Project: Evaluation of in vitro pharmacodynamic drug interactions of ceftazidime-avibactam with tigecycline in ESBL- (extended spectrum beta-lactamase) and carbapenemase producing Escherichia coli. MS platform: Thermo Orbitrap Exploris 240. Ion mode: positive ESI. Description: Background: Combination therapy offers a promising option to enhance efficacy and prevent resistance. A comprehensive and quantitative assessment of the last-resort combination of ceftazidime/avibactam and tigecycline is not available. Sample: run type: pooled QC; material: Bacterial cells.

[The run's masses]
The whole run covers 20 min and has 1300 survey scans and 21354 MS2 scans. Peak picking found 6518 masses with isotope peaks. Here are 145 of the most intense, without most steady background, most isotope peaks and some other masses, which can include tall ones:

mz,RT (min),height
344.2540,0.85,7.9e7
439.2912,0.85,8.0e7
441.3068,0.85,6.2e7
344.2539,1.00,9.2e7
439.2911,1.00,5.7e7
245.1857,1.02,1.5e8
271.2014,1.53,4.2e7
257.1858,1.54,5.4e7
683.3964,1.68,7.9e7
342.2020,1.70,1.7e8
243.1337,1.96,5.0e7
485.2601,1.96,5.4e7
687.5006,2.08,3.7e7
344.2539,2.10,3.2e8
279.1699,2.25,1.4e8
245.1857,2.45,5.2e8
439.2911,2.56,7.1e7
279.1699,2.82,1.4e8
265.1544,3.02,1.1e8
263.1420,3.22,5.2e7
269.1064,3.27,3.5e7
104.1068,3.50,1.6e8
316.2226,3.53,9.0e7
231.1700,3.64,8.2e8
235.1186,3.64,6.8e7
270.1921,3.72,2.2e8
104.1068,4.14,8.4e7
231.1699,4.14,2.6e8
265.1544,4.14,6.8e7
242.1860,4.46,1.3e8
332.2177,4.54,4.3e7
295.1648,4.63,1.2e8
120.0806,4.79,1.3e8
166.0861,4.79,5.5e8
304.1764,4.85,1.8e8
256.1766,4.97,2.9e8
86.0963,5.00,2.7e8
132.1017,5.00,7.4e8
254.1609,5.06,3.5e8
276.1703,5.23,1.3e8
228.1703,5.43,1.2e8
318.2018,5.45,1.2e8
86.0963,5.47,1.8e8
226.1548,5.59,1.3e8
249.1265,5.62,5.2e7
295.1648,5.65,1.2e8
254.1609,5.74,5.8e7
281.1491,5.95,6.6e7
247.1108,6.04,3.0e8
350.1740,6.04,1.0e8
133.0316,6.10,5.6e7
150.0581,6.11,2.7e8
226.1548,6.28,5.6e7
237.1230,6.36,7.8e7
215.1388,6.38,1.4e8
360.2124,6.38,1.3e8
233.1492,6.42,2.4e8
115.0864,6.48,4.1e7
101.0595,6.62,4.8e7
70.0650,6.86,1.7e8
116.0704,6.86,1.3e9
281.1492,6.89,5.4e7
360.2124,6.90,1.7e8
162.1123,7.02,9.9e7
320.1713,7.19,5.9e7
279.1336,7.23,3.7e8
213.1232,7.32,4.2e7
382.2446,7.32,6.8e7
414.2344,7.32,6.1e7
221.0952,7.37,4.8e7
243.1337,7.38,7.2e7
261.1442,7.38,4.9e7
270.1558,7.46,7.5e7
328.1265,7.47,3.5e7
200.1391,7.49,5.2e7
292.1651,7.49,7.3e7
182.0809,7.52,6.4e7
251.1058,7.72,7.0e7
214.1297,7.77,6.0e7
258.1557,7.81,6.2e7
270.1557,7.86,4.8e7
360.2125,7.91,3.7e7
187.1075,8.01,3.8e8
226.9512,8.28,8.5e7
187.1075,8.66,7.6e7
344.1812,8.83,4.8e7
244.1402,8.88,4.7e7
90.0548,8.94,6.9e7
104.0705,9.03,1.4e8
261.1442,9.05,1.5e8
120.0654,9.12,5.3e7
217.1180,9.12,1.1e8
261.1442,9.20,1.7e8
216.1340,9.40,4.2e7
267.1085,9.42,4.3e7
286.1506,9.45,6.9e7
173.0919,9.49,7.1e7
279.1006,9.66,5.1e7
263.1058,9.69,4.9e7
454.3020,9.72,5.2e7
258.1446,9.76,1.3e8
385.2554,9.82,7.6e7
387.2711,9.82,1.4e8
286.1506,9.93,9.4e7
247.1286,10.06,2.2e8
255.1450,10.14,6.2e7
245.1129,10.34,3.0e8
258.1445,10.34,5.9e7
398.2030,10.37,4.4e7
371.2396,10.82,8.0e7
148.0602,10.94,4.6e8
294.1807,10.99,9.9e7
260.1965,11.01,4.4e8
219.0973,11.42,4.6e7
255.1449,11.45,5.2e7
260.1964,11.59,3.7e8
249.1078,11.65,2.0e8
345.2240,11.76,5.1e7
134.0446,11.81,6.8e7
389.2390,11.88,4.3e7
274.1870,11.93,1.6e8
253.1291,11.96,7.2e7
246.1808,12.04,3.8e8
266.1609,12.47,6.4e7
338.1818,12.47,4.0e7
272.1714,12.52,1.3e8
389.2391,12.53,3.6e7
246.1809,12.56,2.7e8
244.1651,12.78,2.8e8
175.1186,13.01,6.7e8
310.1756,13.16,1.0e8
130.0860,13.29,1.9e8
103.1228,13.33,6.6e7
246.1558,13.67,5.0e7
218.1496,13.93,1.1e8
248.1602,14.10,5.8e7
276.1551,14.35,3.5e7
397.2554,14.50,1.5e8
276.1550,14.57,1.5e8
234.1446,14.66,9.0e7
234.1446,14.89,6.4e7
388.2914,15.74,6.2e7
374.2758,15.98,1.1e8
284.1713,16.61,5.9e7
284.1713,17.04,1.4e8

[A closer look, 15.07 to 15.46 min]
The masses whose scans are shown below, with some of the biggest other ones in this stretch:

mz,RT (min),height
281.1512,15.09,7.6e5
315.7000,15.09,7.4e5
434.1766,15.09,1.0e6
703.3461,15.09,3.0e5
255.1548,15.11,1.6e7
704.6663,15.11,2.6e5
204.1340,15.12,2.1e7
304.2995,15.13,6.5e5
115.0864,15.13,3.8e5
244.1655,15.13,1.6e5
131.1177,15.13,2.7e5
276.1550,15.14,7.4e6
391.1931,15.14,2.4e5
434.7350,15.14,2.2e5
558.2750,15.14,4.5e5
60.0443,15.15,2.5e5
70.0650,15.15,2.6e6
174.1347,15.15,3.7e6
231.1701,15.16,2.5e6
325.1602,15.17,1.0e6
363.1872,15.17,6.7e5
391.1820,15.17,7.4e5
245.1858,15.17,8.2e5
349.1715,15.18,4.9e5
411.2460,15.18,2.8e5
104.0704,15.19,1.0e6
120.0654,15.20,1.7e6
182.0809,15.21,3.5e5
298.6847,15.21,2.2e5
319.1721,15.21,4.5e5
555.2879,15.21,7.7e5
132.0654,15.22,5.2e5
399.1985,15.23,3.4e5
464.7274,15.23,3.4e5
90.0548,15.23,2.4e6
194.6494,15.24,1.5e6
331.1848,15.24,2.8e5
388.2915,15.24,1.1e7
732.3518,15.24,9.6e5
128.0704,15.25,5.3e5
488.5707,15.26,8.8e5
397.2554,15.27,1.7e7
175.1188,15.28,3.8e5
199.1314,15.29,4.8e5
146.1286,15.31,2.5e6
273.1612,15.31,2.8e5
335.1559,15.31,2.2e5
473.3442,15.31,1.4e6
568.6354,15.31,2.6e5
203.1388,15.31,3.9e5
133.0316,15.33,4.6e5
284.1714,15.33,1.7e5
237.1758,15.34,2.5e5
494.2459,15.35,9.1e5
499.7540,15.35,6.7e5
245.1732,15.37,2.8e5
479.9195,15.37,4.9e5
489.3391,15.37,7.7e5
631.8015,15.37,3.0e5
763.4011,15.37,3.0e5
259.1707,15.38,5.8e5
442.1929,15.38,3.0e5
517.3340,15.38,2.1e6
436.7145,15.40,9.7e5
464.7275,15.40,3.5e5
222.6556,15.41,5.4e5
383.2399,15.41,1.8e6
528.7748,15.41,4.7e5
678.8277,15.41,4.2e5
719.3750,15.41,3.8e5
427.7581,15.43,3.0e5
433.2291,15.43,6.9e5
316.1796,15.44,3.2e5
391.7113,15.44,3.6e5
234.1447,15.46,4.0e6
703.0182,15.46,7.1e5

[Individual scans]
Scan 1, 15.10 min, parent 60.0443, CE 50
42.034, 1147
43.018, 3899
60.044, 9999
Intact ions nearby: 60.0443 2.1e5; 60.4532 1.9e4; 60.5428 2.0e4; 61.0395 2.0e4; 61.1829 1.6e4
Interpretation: The ion is C2H6NO+. (p = 1.00). Likely class: Carboximidic acids and derivatives. Possibly formed in the source.
Fragment ions:
42.034: C2H4N+ loss of H2O
43.018: C2H3O+ loss of NH3
60.044: C2H6NO+ (precursor)

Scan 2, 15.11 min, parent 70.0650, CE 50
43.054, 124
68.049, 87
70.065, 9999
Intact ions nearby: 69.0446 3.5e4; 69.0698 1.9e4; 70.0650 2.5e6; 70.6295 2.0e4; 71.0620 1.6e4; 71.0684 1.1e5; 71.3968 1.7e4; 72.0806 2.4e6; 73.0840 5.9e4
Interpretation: The ion is C4H8N+. (p = 0.99).
Fragment ions:
43.054: C3H7+ loss of HCN
70.065: C4H8N+ (precursor)

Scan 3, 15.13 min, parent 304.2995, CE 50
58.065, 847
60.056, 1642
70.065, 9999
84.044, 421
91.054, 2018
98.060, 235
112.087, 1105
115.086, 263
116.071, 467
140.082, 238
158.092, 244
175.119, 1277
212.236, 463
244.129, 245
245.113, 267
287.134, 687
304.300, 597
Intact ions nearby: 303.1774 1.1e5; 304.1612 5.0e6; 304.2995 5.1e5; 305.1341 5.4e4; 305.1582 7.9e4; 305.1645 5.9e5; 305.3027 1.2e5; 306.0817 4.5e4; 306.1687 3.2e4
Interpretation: [M]+ of C21H38N; a weak lead is Benzododecinium, CCCCCCCCCCCC[N+](C)(C)Cc1ccccc1 or something close to it. (p = 0.68) The spectrum may be mixed.
Fragment ions:
58.065: C3H8N+
70.065: C4H8N+
91.054: C7H7+
212.236: C14H30N+ loss of C7H8
304.300: C21H38N+ (precursor)

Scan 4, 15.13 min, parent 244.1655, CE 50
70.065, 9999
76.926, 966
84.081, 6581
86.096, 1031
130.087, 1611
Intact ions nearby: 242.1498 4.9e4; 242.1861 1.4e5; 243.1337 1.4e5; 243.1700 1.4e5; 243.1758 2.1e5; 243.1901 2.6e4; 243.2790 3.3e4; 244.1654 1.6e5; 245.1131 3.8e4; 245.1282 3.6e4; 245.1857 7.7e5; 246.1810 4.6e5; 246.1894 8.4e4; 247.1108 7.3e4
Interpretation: Likely formula C11H21N3O3 ([M+H]+, ion C11H22N3O3+). (p = 0.74). Likely class: Carboxylic acids and derivatives.
Fragment ions:
70.065: C4H8N+ loss of C7H14N2O3
84.081: C5H10N+ loss of C6H12N2O3
86.096: C5H12N+ loss of C6H10N2O3
130.087: C6H12NO2+ loss of C5H10N2O

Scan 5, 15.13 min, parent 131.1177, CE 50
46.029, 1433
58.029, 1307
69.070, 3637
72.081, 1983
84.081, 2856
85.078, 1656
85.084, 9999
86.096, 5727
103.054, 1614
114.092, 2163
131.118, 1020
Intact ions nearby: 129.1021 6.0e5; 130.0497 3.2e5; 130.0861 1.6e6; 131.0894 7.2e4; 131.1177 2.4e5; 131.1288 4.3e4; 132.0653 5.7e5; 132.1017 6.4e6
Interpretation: The ion is C6H15N2O+. (p = 1.00).
Fragment ions:
46.029: CH4NO+ loss of C5H11N
58.029: C2H4NO+ loss of C4H11N
69.070: C5H9+ loss of CH6N2O
72.081: C4H10N+ loss of C2H5NO
84.081: C5H10N+ loss of CH5NO
86.096: C5H12N+ loss of CH3NO
114.092: C6H12NO+ loss of NH3
131.118: C6H15N2O+ (precursor)

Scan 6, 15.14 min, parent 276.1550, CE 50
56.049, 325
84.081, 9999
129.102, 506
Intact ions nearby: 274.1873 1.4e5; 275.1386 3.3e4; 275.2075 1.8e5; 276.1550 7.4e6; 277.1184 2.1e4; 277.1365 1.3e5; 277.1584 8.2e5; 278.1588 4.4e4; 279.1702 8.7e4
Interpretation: [M+H]+ of C11H21N3O5; a weak lead is lysylglutamic acid, NCCCCC(N)C(=O)NC(CCC(=O)O)C(=O)O or something close to it. (p = 0.54). Likely class: Carboxylic acids and derivatives.
Fragment ions:
84.081: C5H10N+ loss of C6H12N2O5
129.102: C6H13N2O+ loss of C5H9NO4

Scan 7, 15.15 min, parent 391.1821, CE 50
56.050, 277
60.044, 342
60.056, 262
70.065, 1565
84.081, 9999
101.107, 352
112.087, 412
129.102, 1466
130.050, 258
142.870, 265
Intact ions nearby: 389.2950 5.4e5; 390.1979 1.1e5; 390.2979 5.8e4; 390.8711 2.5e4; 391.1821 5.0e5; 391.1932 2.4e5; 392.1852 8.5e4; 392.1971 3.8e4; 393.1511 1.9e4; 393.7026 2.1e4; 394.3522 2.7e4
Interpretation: Likely formula C15H26N4O8 ([M+H]+, ion C15H27N4O8+). (p = 0.98).
Chance of each structure for C15H26N4O8 [M+H]+:
Lys-Asp-Glu, NCCCCC(N)C(=O)NC(CC(=O)O)C(=O)NC(CCC(=O)O)C(=O)O: 0.14
Lys-Glu-Asp, NCCCCC(N)C(=O)NC(CCC(=O)O)C(=O)NC(CC(=O)O)C(=O)O: 0.06
none of these: 0.80
Fragment ions:
70.065: C4H8N+
84.081: C5H10N+
112.087: C5H10N3+
129.102: C6H13N2O+

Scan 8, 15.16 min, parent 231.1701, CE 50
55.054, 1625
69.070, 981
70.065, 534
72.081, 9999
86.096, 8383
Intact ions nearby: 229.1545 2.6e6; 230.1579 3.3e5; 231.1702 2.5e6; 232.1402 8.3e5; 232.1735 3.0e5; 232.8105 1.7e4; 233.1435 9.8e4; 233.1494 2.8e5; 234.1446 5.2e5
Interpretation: [M+H]+ of C11H22N2O3; a weak lead is ValylIsoleucine, CCC(C)C(NC(=O)C(N)C(C)C)C(=O)O or something close to it. (p = 0.55). Likely class: Carboxylic acids and derivatives.
Fragment ions:
55.054: C4H7+ loss of C7H16N2O3
69.070: C5H9+ loss of C6H14N2O3
70.065: C4H8N+ loss of C7H15NO3
72.081: C4H10N+ loss of C7H13NO3
86.096: C5H12N+ loss of C6H11NO3

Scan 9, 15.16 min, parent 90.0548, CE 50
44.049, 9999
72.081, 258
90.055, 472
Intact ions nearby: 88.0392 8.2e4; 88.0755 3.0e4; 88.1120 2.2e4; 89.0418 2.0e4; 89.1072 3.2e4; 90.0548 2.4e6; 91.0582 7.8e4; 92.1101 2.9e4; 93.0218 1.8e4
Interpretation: [M+H]+ of C3H7NO2; best candidate, uncertain: Alanine, CC(N)C(=O)O. (p = 0.51). Likely class: Carboxylic acids and derivatives.
Chance of each structure for C3H7NO2 [M+H]+:
Alanine, CC(N)C(=O)O: 0.51
Sarcosine, CNCC(=O)O: 0.13
none of these: 0.36
Fragment ions:
44.049: C2H6N+ loss of CH2O2
90.055: C3H8NO2+ (precursor)

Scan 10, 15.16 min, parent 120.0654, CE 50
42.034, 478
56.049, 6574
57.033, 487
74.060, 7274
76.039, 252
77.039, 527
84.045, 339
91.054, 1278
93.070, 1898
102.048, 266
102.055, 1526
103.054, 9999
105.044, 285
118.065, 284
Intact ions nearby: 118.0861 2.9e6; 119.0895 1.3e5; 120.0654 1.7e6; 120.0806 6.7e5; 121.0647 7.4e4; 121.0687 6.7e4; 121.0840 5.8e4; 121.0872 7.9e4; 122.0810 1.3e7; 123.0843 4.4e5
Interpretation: The ion is C4H10NO3+. (p = 1.00). Likely class: Carboxylic acids and derivatives.
Fragment ions:
42.034: C2H4N+ loss of C2H6O3
56.049: C3H6N+ loss of CH2O2 + H2O
57.033: C3H5O+ loss of CH5NO2
74.060: C3H8NO+ loss of CH2O2
102.055: C4H8NO2+ loss of H2O

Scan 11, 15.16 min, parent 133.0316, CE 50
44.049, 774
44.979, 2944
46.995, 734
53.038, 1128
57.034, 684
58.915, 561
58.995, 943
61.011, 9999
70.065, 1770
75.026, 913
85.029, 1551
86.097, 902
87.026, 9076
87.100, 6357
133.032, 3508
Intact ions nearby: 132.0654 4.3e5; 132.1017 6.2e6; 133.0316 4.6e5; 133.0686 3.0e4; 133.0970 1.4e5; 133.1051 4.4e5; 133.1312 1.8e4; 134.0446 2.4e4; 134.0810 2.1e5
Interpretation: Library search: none. No confident formula. Losses from the precursor: CH2O2 to 87.026. Small ions: 85.029 C4H5O2+, 57.034 C3H5O+, 53.038 C4H5+. The spectrum may be mixed.

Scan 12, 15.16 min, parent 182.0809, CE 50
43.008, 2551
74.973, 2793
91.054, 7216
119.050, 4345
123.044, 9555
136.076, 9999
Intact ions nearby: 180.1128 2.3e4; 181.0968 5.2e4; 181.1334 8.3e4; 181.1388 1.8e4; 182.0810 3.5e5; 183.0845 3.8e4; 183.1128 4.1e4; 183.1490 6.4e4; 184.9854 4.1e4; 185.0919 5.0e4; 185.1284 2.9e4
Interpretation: Likely Tyrosine, NC(Cc1ccc(O)cc1)C(=O)O (C9H11NO3, [M+H]+). (p = 0.90). Likely class: Carboxylic acids and derivatives.
Chance of each structure for C9H11NO3 [M+H]+:
Tyrosine, NC(Cc1ccc(O)cc1)C(=O)O: 0.90
none of these: 0.10
Fragment ions:
91.054: C7H7+ benzyl/tropylium
119.050: C8H7O+ loss of CH5NO2
123.044: C7H7O2+ loss of C2H5NO
136.076: C8H10NO+ tyrosine immonium

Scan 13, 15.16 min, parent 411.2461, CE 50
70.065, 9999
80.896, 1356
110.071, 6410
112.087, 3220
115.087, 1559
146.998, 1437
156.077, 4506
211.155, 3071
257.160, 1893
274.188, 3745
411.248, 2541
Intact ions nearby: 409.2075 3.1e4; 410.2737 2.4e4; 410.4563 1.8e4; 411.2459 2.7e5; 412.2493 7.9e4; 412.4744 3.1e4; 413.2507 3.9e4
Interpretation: [M+H]+ of C17H30N8O4; a weak lead is CC(C)C(NC(=O)C(N)CCCN=C(N)N)C(=O)NC(Cc1cnc[nH]1)C(=O)O or something close to it. (p = 0.66).
Fragment ions:
70.065: C4H8N+
110.071: C5H8N3+
112.087: C5H10N3+
115.087: C5H11N2O+
156.077: C6H10N3O2+
211.155: C10H19N4O+
257.160: C11H21N4O3+ loss of C6H10N4O
274.188: C11H24N5O3+ loss of C6H7N3O
411.248: C17H31N8O4+ (precursor)

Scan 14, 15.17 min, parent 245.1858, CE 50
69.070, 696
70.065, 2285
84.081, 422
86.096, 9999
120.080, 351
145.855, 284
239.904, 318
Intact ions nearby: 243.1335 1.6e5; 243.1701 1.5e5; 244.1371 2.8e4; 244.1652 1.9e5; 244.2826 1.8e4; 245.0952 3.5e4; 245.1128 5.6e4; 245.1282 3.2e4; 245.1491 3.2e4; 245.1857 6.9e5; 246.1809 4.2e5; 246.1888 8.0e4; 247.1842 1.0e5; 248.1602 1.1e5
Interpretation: [M+H]+ of C12H24N2O3; a weak lead is H-Leu-Ile-OH, CCC(C)C(NC(=O)C(N)CC(C)C)C(=O)O or something close to it. (p = 0.57).
Fragment ions:
69.070: C5H9+ loss of C7H16N2O3
70.065: C4H8N+ loss of C8H17NO3
84.081: C5H10N+ loss of C7H15NO3
86.096: C5H12N+ loss of C7H13NO3

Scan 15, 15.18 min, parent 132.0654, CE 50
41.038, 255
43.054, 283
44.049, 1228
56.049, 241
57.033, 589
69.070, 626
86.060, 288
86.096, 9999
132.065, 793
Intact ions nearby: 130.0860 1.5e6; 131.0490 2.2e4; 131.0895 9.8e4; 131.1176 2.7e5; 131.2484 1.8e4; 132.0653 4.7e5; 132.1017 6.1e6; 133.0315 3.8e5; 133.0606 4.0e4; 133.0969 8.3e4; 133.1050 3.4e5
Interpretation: The ion is C5H10NO3+. Some main peaks are unassigned, so the spectrum may be mixed. The spectrum may be mixed.

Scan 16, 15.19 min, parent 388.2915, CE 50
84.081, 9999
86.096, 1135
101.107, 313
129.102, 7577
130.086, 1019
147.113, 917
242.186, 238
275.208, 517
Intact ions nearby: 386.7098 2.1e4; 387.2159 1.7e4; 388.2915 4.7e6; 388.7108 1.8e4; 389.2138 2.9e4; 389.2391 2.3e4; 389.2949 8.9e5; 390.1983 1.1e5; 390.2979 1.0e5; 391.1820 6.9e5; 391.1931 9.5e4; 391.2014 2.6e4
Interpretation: Likely formula C18H37N5O4 ([M+H]+, ion C18H38N5O4+). (p = 0.99).
Chance of each structure for C18H37N5O4 [M+H]+:
lysylleucyllysine, CC(C)CC(NC(=O)C(N)CCCCN)C(=O)NC(CCCCN)C(=O)O: 0.13
leucyllysyllysine, CC(C)CC(N)C(=O)NC(CCCCN)C(=O)NC(CCCCN)C(=O)O: 0.04
lysylisoleucyllysine, CCC(C)C(NC(=O)C(N)CCCCN)C(=O)NC(CCCCN)C(=O)O: 0.04
none of these: 0.79
Fragment ions:
84.081: C5H10N+
86.096: C5H12N+
129.102: C6H13N2O+
130.086: C6H12NO2+
147.113: C6H15N2O2+
275.208: C12H27N4O3+ loss of C6H11NO

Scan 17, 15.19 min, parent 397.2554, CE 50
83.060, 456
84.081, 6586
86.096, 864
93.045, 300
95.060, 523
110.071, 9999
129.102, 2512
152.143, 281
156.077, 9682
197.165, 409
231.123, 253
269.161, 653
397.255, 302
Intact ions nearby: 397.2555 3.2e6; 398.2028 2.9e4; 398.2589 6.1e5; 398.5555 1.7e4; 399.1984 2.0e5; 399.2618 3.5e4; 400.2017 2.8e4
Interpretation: [M+H]+ of C18H32N6O4; a weak lead is CC(C)CC(NC(=O)C(Cc1cnc[nH]1)NC(=O)C(N)CCCCN)C(=O)O or something close to it. (p = 0.53). Likely class: Polypeptides.
Fragment ions:
83.060: C4H7N2+
84.081: C5H10N+
86.096: C5H12N+
95.060: C5H7N2+
110.071: C5H8N3+
129.102: C6H13N2O+
156.077: C6H10N3O2+
197.165: C11H21N2O+
269.161: C12H21N4O3+ loss of C6H12N2O
397.255: C18H33N6O4+ (precursor)

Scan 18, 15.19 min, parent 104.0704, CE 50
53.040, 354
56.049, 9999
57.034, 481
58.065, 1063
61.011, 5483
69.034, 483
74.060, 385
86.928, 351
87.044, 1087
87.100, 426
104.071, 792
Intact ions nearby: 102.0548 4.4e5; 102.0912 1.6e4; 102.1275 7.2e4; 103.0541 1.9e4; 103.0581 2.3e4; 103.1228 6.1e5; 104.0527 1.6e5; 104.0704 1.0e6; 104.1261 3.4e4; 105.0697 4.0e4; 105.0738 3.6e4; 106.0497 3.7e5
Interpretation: Likely formula C4H9NO2 ([M+H]+, ion C4H10NO2+). (p = 0.86).
Chance of each structure for C4H9NO2 [M+H]+:
(3-aminooxetan-3-yl)methanol, NC1(CO)COC1: 0.11
none of these: 0.89
Fragment ions:
56.049: C3H6N+ loss of CH4O2
57.034: C3H5O+ loss of CH5NO
58.065: C3H8N+ loss of CH2O2
69.034: C4H5O+ loss of H2O + NH3
87.044: C4H7O2+ loss of NH3
104.071: C4H10NO2+ (precursor)

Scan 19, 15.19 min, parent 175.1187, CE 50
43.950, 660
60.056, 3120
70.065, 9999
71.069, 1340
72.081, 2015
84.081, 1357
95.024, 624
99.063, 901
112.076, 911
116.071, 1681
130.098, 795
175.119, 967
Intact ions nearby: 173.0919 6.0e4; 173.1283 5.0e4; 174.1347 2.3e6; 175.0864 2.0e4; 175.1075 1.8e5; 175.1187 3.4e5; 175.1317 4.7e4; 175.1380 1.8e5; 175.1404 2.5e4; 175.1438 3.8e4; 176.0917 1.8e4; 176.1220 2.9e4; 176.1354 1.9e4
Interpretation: The ion is C6H15N4O2+. Possibly formed in the source. (p = 1.00).
Fragment ions:
70.065: C4H8N+ loss of C2H7N3O2
72.081: C4H10N+ loss of C2H5N3O2
84.081: C5H10N+ loss of CH5N3O2
95.024: C4H3N2O+
116.071: C5H10NO2+ loss of CH5N3
130.098: C5H12N3O+ loss of CH3NO
175.119: C6H15N4O2+ (precursor)

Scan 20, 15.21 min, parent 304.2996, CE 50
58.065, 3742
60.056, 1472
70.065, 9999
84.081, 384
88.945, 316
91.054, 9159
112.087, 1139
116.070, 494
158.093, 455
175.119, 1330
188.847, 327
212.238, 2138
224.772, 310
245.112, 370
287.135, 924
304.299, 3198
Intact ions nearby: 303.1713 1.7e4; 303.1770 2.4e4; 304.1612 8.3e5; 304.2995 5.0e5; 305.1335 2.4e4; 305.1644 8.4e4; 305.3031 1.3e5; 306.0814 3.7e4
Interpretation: [M]+ of C21H38N; a weak lead is Benzododecinium, CCCCCCCCCCCC[N+](C)(C)Cc1ccccc1 or something close to it. The call may need more than this one scan. (p = 0.50) The spectrum may be mixed.
Fragment ions:
58.065: C3H8N+
70.065: C4H8N+
91.054: C7H7+
212.238: C14H30N+ loss of C7H8
304.299: C21H38N+ (precursor)

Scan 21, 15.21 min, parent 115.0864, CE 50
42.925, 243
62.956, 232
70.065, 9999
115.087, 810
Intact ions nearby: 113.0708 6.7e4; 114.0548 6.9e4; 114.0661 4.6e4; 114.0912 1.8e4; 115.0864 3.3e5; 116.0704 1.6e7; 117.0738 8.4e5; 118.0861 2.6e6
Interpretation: Likely formula C5H10N2O ([M+H]+, ion C5H11N2O+). (p = 0.83). Likely class: Carboxylic acids and derivatives.
Chance of each structure for C5H10N2O [M+H]+:
prolinamide, NC(=O)C1CCCN1: 0.17
3-aminopiperidin-2-one, NC1CCCNC1=O: 0.03
none of these: 0.80
Fragment ions:
70.065: C4H8N+ loss of CH3NO
115.087: C5H11N2O+ (precursor)

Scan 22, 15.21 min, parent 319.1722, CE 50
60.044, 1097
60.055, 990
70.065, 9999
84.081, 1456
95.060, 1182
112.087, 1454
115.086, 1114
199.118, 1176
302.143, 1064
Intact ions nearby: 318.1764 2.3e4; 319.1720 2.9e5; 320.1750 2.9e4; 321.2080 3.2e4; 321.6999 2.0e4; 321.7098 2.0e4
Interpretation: Likely formula C11H22N6O5 ([M+H]+, ion C11H23N6O5+). (p = 0.97).
Chance of each structure for C11H22N6O5 [M+H]+:
Arg-Ser-Gly, NC(N)=NCCCC(N)C(=O)NC(CO)C(=O)NCC(=O)O: 0.41
Ser-Arg-Gly, NC(N)=NCCCC(NC(=O)C(N)CO)C(=O)NCC(=O)O: 0.07
none of these: 0.52
Fragment ions:
60.044: C2H6NO+
70.065: C4H8N+
84.081: C5H10N+
95.060: C5H7N2+
112.087: C5H10N3+
199.118: C8H15N4O2+ loss of C3H8N2O3

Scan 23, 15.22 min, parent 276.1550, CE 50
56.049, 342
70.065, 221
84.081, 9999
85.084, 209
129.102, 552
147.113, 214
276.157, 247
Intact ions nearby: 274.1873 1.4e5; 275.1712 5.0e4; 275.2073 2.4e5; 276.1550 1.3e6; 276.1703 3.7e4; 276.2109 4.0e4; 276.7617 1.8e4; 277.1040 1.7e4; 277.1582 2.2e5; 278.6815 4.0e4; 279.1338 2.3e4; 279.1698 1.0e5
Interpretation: [M+H]+ of C11H21N3O5; a weak lead is lysylglutamic acid, NCCCCC(N)C(=O)NC(CCC(=O)O)C(=O)O or something close to it. (p = 0.54). Likely class: Carboxylic acids and derivatives.
Fragment ions:
84.081: C5H10N+ loss of C6H12N2O5
129.102: C6H13N2O+ loss of C5H9NO4
276.157: C11H22N3O5+ (precursor)

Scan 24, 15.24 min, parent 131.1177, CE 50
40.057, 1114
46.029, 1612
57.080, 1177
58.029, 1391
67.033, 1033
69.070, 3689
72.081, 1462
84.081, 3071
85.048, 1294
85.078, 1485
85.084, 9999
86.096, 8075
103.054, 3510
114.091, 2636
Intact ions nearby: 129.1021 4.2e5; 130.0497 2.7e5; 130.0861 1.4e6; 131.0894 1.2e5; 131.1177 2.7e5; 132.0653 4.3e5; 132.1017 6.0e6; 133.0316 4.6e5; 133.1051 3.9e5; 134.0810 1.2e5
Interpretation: Likely formula C6H14N2O ([M+H]+, ion C6H15N2O+). (p = 0.94). Likely class: Carboxylic acids and derivatives.
Chance of each structure for C6H14N2O [M+H]+:
N-(5-aminopentyl)formamide, NCCCCCNC=O: 0.45
none of these: 0.55
Fragment ions:
46.029: CH4NO+ loss of C5H11N
58.029: C2H4NO+ loss of C4H11N
69.070: C5H9+ loss of CH6N2O
72.081: C4H10N+ loss of C2H5NO
84.081: C5H10N+ loss of CH5NO
86.096: C5H12N+ loss of CH3NO
114.091: C6H12NO+ loss of NH3

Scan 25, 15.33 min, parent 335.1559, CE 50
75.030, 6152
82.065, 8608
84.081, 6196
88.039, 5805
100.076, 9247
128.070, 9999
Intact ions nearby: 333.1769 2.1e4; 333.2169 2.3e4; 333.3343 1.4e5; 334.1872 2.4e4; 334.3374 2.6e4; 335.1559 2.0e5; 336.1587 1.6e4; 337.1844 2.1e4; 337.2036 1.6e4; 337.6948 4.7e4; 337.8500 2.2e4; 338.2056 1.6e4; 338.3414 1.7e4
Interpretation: Ion formula probably C12H23N4O7+. (p = 0.77).
Fragment ions:
82.065: C5H8N+
84.081: C5H10N+
88.039: C3H6NO2+
100.076: C5H10NO+
128.070: C6H10NO2+

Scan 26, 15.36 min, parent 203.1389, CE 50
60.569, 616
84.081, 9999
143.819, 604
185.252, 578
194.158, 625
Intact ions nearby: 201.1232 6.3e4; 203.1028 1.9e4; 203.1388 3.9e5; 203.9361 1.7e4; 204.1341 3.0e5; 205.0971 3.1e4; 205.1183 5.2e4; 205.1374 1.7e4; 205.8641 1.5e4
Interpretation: The ion is C9H19N2O3+. (p = 0.98). Likely class: Carboxylic acids and derivatives.
Fragment ions:
84.081: C5H10N+ loss of C4H9NO3

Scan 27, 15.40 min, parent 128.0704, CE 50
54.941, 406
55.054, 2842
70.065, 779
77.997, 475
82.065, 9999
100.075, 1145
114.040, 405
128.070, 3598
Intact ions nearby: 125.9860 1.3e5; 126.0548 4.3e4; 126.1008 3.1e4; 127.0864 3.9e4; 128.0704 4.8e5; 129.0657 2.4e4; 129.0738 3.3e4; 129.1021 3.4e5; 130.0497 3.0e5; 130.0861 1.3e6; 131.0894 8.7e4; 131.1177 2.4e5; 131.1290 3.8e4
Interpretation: The ion is C6H10NO2+. (p = 1.00).
Fragment ions:
55.054: C4H7+ loss of C2H3NO2
70.065: C4H8N+ loss of C2H2O2
82.065: C5H8N+ loss of CH2O2
100.075: C5H10NO+ loss of CO
128.070: C6H10NO2+ (precursor)

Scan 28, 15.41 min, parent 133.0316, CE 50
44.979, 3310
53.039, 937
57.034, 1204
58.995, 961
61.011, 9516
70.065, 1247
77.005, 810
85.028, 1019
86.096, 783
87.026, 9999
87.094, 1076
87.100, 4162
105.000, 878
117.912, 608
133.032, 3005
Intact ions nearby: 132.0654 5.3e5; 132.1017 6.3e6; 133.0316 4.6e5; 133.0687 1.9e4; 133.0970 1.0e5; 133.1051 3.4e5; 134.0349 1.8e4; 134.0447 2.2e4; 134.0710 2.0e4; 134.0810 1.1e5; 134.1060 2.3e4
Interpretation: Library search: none. No confident formula. Losses from the precursor: CH2O2 to 87.026. Small ions: 85.028 C4H5O2+, 57.034 C3H5O+, 53.039 C4H5+. The spectrum may be mixed.

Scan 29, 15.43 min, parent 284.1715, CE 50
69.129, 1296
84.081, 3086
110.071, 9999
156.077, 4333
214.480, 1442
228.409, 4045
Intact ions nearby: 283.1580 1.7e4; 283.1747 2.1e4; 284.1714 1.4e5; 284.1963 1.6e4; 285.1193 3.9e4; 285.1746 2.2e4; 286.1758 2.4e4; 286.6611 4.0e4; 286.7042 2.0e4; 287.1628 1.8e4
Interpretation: [M+H]+ of C12H21N5O3; probably lysylhistidine, NCCCCC(N)C(=O)NC(Cc1cnc[nH]1)C(=O)O or a near isomer. (p = 0.72). Likely class: Carboxylic acids and derivatives.
Fragment ions:
84.081: C5H10N+
110.071: C5H8N3+ loss of C7H14N2O3
156.077: C6H10N3O2+ loss of C6H12N2O

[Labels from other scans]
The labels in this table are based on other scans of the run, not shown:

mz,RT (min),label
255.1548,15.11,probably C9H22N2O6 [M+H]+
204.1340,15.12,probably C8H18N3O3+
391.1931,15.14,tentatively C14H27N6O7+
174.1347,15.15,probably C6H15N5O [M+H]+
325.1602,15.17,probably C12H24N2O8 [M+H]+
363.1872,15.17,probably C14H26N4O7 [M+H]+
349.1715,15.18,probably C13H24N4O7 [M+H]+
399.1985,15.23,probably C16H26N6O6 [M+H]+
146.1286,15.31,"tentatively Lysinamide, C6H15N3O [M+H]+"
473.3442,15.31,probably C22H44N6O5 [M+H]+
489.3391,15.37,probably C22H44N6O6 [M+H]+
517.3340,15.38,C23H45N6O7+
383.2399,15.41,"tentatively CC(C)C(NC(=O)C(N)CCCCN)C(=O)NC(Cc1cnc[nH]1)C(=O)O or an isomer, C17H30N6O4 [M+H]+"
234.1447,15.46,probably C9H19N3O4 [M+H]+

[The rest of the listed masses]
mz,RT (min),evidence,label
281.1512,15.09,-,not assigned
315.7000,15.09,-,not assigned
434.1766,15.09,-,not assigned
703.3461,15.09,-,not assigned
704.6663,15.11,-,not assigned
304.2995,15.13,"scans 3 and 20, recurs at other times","tentatively Benzododecinium or an isomer, C21H38N [M]+ (the spectrum may be mixed), usually a lab contaminant (perhaps background, or a peak's tail)"
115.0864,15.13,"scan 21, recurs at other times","probably C5H10N2O [M+H]+ (perhaps background, or a peak's tail)"
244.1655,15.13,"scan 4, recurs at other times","probably C11H21N3O3 [M+H]+ (perhaps background, or a peak's tail)"
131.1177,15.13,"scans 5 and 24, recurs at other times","probably C6H14N2O [M+H]+ (perhaps background, or a peak's tail)"
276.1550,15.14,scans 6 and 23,"tentatively lysylglutamic acid or an isomer, C11H21N3O5 [M+H]+"
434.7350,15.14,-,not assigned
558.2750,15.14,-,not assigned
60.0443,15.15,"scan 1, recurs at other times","C2H6NO+ (perhaps background, or a peak's tail)"
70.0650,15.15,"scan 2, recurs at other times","C4H8N+ (perhaps background, or a peak's tail)"
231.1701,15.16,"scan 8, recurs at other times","tentatively ValylIsoleucine or an isomer, C11H22N2O3 [M+H]+ (perhaps background, or a peak's tail)"
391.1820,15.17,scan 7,probably C15H26N4O8 [M+H]+
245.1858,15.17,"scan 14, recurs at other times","tentatively H-Leu-Ile-OH or an isomer, C12H24N2O3 [M+H]+ (perhaps background, or a peak's tail)"
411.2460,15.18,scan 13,"tentatively CC(C)C(NC(=O)C(N)CCCN=C(N)N)C(=O)NC(Cc1cnc[nH]1)C(=O)O or an isomer, C17H30N8O4 [M+H]+"
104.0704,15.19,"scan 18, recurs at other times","probably C4H9NO2 [M+H]+ (perhaps background, or a peak's tail)"
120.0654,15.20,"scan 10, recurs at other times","C4H10NO3+ (perhaps background, or a peak's tail)"
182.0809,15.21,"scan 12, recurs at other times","likely Tyrosine, C9H11NO3 [M+H]+ (perhaps background, or a peak's tail)"
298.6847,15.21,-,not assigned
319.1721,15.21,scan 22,probably C11H22N6O5 [M+H]+
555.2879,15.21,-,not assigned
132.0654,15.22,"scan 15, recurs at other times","probably C5H10NO3+ (the spectrum may be mixed) (perhaps background, or a peak's tail)"
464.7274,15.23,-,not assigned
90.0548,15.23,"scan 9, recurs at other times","tentatively Alanine, C3H7NO2 [M+H]+ (perhaps background, or a peak's tail)"
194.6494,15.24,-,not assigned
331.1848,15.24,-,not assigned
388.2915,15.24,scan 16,probably C18H37N5O4 [M+H]+
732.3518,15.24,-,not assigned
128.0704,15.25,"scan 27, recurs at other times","C6H10NO2+ (perhaps background, or a peak's tail)"
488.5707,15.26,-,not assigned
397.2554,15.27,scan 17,"tentatively CC(C)CC(NC(=O)C(Cc1cnc[nH]1)NC(=O)C(N)CCCCN)C(=O)O or an isomer, C18H32N6O4 [M+H]+"
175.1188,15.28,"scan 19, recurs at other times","C6H15N4O2+ (perhaps background, or a peak's tail)"
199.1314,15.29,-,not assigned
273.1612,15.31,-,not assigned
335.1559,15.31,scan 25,tentatively C12H23N4O7+
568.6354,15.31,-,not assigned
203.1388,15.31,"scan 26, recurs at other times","C9H19N2O3+ (perhaps background, or a peak's tail)"
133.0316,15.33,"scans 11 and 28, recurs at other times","not assigned (perhaps background, or a peak's tail)"
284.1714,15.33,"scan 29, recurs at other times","likely lysylhistidine or an isomer, C12H21N5O3 [M+H]+ (perhaps background, or a peak's tail)"
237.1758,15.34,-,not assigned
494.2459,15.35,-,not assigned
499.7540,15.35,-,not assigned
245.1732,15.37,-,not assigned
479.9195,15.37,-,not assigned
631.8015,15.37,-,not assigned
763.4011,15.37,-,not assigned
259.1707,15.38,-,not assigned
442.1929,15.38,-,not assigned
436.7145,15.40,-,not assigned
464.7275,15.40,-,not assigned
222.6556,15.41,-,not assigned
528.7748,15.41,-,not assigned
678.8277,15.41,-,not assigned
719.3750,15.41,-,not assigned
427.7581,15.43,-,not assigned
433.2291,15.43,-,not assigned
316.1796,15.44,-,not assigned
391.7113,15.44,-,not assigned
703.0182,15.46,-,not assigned